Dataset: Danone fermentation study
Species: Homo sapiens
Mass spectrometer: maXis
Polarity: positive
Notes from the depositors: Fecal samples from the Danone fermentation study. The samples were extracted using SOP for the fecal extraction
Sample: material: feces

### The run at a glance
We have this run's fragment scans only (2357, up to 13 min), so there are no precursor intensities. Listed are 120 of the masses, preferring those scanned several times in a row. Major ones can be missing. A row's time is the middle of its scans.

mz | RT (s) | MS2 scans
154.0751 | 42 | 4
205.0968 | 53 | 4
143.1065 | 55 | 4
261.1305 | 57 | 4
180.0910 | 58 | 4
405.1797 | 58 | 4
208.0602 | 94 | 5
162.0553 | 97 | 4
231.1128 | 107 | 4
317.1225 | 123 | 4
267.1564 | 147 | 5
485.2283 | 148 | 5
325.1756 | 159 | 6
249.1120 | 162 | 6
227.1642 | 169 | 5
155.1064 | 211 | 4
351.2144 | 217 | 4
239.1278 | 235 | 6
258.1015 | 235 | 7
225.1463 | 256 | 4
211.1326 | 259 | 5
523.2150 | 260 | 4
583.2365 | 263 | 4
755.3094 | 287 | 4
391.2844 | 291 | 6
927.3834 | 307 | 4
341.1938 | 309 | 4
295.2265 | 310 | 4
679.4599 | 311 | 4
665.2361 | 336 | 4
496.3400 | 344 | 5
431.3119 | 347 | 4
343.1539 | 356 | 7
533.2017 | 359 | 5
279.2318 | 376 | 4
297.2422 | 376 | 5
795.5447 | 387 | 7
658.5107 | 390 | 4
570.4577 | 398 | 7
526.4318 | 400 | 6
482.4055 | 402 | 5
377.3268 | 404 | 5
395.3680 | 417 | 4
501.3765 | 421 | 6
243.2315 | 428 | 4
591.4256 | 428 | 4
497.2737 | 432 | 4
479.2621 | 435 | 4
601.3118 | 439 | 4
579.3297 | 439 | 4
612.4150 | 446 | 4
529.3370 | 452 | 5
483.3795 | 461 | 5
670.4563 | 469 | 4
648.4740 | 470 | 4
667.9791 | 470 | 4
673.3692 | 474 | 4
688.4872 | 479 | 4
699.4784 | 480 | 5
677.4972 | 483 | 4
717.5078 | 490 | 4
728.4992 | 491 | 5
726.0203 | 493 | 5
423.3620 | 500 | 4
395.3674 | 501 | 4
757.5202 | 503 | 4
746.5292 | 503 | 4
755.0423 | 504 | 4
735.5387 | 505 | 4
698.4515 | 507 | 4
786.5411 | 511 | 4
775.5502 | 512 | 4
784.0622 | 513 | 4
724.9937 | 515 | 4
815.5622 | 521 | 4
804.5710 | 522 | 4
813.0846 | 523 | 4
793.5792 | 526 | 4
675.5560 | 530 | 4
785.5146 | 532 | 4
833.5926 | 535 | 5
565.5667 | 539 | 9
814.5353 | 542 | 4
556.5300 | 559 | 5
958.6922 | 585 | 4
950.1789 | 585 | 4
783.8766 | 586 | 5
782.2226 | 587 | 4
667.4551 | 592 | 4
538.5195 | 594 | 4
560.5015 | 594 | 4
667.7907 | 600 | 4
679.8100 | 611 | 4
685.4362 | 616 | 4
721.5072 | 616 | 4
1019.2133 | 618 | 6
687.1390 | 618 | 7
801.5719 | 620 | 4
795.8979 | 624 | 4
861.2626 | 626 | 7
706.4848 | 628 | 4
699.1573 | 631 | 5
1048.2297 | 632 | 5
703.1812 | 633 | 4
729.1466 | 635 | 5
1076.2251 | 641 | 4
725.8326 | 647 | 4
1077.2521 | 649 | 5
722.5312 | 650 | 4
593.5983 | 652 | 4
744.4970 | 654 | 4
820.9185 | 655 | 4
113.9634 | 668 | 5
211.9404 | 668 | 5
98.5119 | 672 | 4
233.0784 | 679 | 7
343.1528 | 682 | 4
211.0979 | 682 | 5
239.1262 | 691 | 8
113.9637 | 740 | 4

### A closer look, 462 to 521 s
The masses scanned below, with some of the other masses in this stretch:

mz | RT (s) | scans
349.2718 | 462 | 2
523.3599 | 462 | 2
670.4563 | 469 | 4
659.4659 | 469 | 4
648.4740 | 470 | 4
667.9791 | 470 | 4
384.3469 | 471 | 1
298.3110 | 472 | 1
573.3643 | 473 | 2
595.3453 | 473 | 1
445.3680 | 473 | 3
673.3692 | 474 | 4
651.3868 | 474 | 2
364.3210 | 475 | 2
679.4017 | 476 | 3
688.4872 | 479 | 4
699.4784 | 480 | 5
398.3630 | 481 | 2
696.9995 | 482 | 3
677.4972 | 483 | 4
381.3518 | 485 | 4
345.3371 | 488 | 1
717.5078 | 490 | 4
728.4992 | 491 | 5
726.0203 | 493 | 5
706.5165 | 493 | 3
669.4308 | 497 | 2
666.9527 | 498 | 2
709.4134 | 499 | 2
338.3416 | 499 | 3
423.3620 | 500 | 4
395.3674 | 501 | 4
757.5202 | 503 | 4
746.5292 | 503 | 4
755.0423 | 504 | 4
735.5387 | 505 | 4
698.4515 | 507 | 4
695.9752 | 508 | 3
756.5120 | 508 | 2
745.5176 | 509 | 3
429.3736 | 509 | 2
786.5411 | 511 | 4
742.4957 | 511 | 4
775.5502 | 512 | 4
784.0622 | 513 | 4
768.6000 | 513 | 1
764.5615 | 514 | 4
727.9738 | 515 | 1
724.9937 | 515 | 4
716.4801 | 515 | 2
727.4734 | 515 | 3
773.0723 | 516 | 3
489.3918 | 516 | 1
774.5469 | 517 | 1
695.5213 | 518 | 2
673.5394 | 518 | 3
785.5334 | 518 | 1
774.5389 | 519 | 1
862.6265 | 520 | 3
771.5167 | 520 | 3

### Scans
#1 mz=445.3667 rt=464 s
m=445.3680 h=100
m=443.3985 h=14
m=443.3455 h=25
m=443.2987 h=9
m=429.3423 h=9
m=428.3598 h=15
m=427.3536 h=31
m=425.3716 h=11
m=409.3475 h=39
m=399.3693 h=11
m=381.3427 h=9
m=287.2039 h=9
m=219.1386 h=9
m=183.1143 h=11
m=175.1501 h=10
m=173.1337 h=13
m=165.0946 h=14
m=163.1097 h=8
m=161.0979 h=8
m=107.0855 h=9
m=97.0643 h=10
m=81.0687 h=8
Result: Ion formula probably C29H49O3+.

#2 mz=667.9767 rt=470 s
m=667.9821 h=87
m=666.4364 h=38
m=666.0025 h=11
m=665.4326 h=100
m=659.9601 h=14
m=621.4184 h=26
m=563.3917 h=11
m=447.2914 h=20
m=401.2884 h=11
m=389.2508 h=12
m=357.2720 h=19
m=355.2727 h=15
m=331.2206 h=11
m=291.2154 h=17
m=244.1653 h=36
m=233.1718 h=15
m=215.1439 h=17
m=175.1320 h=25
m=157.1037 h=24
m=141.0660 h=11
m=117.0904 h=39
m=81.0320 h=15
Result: Small ions: 141.0660 C6H9N2O2+, 117.0904 C6H13O2+.

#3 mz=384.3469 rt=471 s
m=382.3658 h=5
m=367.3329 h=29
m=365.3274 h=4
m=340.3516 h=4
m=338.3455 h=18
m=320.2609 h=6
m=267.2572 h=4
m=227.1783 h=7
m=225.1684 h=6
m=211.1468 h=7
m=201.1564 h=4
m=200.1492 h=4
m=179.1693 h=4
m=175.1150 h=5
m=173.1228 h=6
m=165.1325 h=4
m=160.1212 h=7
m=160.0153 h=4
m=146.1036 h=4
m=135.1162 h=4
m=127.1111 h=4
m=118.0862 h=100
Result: Tentatively N-Stearoyl valine, CCCCCCCCCCCCCCCCCC(=O)NC(C(=O)O)C(C)C or a related isomer (C23H45NO3, [M+H]+). (p = 0.58). Likely class: Carboxylic acids and derivatives.
Peak assignments: 135.1162 C10H15+; 127.1111 C8H15O+; 118.0862 C5H12NO2+

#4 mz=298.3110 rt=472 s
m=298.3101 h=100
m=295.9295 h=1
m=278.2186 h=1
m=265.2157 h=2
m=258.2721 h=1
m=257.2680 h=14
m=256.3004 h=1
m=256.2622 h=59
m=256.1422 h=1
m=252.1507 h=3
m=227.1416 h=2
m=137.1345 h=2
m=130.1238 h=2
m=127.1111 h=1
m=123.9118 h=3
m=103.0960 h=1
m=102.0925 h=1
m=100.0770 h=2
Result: C19H40NO+; most likely C19H39NO as [M+H]+. No structure assigned. A better scan would help confirm this. (p = 0.80).
Possible structures for C19H39NO [M+H]+ (probability): Palmitoylisopropylamide, CCCCCCCCCCCCCCCC(=O)NC(C)C 11%; something else 89%
Peak assignments: 298.3101 C19H40NO+ (precursor); 256.2622 C16H34NO+ (C3H6 lost)

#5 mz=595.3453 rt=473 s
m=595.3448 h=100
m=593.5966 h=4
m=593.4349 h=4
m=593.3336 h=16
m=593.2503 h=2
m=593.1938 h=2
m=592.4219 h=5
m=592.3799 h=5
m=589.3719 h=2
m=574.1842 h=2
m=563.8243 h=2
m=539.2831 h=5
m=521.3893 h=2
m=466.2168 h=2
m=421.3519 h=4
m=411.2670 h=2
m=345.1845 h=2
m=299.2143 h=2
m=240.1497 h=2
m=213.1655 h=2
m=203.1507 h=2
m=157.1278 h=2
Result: Ion formula probably C30H52NaO10+. Another ion of the same compound would help confirm this.

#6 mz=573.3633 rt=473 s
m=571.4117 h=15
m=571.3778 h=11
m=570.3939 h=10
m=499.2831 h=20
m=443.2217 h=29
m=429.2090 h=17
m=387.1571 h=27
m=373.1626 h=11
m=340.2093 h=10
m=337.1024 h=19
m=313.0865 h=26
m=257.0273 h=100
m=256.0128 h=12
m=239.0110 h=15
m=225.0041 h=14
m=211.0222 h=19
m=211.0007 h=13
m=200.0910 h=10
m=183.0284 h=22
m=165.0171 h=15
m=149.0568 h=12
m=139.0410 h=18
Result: Ion formula probably C30H53O10+. A better scan would help confirm this.

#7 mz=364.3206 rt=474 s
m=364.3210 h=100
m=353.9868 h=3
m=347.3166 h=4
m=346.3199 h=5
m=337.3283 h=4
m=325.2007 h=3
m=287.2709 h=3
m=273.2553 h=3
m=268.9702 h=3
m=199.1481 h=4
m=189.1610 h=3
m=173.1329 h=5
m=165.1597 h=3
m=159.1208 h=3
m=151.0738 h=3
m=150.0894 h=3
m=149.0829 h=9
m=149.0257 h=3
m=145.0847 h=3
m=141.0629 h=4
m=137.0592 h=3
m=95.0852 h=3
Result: Ion formula probably C23H42NO2+.

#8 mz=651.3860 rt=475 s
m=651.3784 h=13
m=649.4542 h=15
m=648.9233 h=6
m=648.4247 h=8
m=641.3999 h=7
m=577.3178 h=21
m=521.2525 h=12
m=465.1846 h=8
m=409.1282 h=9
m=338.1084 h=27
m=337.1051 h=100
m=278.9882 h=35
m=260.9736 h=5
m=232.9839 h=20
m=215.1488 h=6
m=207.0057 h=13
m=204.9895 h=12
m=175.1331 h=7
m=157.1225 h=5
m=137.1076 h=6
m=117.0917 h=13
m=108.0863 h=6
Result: Ion formula probably C39H55O8+. A better scan would help confirm this.

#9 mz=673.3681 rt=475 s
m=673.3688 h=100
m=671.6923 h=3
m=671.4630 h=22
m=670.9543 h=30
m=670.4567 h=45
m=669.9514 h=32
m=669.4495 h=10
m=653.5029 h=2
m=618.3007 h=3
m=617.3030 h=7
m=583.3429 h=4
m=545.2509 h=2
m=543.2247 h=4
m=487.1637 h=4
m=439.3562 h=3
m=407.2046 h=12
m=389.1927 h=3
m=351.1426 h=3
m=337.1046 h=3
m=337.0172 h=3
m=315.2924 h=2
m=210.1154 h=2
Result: Ion formula probably C39H54NaO8+. Another ion of the same compound would help confirm this. Some main peaks are unassigned, so the spectrum may be mixed.

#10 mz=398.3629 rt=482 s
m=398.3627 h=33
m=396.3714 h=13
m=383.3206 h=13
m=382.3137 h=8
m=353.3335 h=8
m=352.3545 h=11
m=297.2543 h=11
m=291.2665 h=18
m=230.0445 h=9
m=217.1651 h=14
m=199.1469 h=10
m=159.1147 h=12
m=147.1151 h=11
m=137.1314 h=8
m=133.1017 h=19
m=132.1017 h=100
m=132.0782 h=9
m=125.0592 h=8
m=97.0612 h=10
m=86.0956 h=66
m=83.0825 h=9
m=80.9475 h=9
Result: Tentatively 4-methyl-2-(octadecanoylamino)pentanoic acid, CCCCCCCCCCCCCCCCCC(=O)NC(CC(C)C)C(=O)O or a related isomer (C24H47NO3, [M+H]+). (p = 0.62). Likely class: Carboxylic acids and derivatives.
Possible structures for C24H47NO3 [M+H]+ (probability): 4-methyl-2-(octadecanoylamino)pentanoic acid, CCCCCCCCCCCCCCCCCC(=O)NC(CC(C)C)C(=O)O 15%; 2-(octadecanoylamino)hexanoic acid, CCCCCCCCCCCCCCCCCC(=O)NC(CCCC)C(=O)O 14%; something else 71%
Peak assignments: 398.3627 C24H48NO3+ (precursor); 199.1469 C15H19+; 137.1314 C10H17+; 133.1017 C10H13+; 132.1017 C6H14NO2+; 125.0592 C7H9O2+; 86.0956 C5H12N+

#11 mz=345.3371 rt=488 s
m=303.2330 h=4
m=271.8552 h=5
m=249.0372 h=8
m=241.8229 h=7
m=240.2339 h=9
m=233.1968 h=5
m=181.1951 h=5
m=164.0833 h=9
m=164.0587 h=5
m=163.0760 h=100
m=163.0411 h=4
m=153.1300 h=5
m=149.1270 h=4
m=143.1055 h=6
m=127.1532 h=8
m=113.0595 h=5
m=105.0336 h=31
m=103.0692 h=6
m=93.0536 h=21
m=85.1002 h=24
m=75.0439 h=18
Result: Small ions: 113.0595 C6H9O2+, 75.0439 C3H7O2+.

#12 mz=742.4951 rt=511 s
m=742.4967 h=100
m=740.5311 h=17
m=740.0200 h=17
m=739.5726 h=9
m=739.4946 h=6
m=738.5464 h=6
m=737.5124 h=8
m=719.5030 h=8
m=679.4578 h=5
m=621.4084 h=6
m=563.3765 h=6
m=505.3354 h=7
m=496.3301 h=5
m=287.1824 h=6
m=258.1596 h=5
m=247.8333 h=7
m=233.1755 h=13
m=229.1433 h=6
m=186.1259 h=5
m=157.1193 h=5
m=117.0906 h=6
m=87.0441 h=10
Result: Small ions: 117.0906 C6H13O2+, 87.0441 C4H7O2+.

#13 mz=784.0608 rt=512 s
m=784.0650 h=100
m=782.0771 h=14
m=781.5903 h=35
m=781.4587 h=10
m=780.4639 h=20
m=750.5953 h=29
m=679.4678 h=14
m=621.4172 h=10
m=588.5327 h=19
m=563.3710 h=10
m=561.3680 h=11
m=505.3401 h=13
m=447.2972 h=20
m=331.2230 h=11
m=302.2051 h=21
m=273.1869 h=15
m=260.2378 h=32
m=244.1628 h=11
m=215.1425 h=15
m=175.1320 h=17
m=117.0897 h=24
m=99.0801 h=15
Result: Small ions: 99.0801 C6H11O+.

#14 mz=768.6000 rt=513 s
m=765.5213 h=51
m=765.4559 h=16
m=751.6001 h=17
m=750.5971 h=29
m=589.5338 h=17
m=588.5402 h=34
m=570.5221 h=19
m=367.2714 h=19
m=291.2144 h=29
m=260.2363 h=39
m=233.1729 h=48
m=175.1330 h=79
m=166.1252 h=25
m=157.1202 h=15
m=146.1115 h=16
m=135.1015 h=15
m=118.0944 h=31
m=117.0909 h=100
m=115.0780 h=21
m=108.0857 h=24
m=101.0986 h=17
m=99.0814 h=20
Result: Ion formula probably C44H82NO9+. A better scan would help confirm this.

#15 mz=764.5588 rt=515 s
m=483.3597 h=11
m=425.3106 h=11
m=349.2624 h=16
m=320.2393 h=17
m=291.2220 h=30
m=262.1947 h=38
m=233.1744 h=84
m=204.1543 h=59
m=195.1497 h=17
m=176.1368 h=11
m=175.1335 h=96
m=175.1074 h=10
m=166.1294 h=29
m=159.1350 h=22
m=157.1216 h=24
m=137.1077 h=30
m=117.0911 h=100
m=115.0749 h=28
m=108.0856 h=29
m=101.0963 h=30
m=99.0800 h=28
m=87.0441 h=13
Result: Tentatively the lipid PC 36:4 (C44H80NO8P, [M+H-H2O]+). A better scan would help confirm this. (p = 0.68).
Peak assignments: 483.3597 C28H52O4P+; 233.1744 C12H25O4+; 175.1335 C9H19O3+; 157.1216 C9H17O2+; 117.0911 C6H13O2+; 115.0749 C6H11O2+; 101.0963 C6H13O+; 99.0800 C6H11O+; 87.0441 C4H7O2+

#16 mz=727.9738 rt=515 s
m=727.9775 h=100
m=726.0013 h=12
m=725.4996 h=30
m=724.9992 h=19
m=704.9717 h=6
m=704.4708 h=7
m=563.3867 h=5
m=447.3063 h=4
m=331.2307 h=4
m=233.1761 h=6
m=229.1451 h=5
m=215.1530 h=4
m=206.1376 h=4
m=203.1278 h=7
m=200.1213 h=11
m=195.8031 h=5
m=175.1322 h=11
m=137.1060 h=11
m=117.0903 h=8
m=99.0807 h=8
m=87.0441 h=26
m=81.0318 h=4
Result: Small ions: 99.0807 C6H11O+, 87.0441 C4H7O2+.

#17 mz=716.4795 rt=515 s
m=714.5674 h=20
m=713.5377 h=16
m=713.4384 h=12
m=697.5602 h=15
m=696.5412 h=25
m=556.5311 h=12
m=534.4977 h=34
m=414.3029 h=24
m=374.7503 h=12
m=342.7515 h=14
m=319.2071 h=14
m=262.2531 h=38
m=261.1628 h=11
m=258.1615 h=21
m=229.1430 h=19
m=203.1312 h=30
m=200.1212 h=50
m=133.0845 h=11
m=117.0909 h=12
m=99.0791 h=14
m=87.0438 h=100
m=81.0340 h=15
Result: Small ions: 117.0909 C6H13O2+, 87.0438 C4H7O2+.

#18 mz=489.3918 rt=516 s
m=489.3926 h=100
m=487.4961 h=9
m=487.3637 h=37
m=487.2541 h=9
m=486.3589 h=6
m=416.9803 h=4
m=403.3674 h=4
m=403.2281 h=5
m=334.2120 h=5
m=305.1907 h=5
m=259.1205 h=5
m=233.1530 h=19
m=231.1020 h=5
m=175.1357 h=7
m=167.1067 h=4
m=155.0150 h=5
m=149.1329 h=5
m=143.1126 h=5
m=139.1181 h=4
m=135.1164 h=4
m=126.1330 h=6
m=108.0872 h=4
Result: Small ions: 167.1067 C10H15O2+, 135.1164 C10H15+.

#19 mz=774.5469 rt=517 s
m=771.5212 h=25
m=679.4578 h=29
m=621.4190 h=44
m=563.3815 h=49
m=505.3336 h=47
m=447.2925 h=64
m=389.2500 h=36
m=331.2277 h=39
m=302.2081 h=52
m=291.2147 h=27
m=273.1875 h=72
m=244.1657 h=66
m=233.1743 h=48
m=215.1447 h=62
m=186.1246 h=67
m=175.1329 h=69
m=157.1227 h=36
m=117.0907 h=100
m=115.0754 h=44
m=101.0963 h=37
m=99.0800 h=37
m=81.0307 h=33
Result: Small ions: 117.0907 C6H13O2+, 115.0754 C6H11O2+, 101.0963 C6H13O+, 99.0800 C6H11O+.

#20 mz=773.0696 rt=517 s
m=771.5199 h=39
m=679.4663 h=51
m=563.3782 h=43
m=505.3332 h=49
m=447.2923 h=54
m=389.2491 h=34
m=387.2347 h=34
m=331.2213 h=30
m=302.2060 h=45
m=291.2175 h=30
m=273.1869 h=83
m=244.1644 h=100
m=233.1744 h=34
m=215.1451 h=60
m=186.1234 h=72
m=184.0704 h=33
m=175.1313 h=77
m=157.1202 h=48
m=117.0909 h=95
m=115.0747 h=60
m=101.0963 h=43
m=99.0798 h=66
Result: Small ions: 117.0909 C6H13O2+, 101.0963 C6H13O+.

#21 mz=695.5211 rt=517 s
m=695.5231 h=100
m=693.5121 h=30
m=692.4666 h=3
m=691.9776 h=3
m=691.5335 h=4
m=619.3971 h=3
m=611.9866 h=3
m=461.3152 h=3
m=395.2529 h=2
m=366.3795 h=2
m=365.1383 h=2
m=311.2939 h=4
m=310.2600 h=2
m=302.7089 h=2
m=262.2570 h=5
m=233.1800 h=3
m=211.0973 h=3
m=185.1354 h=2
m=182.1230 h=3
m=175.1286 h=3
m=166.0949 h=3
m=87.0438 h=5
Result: Ion formula probably C42H72NaO6+. Another ion of the same compound would help confirm this.

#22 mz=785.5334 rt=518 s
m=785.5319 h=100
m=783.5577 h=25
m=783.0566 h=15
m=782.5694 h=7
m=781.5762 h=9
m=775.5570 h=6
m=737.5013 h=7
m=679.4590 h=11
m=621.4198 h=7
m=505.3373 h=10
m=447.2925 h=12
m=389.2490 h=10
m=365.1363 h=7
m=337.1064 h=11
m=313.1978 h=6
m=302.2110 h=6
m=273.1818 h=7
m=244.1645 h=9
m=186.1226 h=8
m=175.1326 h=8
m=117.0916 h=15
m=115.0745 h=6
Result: No confident match or formula.

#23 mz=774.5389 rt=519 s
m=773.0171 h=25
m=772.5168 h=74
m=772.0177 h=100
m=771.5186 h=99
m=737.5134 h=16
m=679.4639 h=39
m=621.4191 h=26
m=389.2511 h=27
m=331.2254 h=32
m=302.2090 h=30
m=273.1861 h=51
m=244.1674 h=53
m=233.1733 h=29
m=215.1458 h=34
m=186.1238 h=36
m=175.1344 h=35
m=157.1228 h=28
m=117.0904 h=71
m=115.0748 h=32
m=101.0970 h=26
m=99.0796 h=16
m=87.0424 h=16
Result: Small ions: 117.0904 C6H13O2+, 115.0748 C6H11O2+.

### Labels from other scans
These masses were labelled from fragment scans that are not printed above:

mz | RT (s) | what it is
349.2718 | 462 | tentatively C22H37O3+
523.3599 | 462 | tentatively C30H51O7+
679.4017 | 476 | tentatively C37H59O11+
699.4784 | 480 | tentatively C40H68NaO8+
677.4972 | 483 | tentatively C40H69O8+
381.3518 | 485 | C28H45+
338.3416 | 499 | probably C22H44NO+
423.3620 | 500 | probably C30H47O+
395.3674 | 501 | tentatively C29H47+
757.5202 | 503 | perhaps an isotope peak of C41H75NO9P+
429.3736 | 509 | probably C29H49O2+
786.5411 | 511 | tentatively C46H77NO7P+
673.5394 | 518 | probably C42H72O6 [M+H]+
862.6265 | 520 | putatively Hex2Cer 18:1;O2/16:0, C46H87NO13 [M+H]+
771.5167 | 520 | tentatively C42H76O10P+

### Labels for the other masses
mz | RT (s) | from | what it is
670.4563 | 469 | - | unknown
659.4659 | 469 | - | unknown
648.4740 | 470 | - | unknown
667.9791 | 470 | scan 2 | unknown
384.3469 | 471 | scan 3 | tentatively N-Stearoyl valine or an isomer, C23H45NO3 [M+H]+
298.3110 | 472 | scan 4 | probably C19H39NO [M+H]+
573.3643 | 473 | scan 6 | tentatively C30H53O10+
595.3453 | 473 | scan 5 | tentatively C30H52NaO10+
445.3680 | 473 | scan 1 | tentatively C29H49O3+
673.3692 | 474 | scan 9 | tentatively C39H54NaO8+ (the spectrum may be mixed)
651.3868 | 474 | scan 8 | tentatively C39H55O8+
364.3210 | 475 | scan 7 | tentatively C23H42NO2+
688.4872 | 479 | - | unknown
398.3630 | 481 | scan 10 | tentatively 4-methyl-2-(octadecanoylamino)pentanoic acid or an isomer, C24H47NO3 [M+H]+
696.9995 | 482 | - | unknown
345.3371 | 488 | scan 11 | unknown
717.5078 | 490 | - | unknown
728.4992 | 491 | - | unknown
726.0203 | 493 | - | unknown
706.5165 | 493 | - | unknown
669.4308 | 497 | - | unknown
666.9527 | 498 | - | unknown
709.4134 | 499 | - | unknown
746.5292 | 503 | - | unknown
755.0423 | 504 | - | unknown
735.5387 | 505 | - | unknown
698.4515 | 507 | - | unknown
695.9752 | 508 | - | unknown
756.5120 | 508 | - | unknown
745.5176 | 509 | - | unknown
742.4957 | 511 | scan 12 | unknown
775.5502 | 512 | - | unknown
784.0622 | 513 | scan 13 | unknown
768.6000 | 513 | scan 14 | tentatively C44H82NO9+
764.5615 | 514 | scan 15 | tentatively PC 36:4, C44H80NO8P [M+H-H2O]+
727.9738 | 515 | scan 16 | unknown
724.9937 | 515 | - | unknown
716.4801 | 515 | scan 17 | unknown
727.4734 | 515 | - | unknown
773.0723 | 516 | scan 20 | unknown
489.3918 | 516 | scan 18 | unknown
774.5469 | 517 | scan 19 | unknown
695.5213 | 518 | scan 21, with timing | probably [M+Na]+ of the molecule that gives 673.5394 (C42H72O6)
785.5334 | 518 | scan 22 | unknown
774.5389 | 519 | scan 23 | unknown

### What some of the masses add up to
- At 518 s, 2 masses probably come from one molecule, C42H72O6: 673.5394 [M+H]+ and 695.5213 [M+Na]+.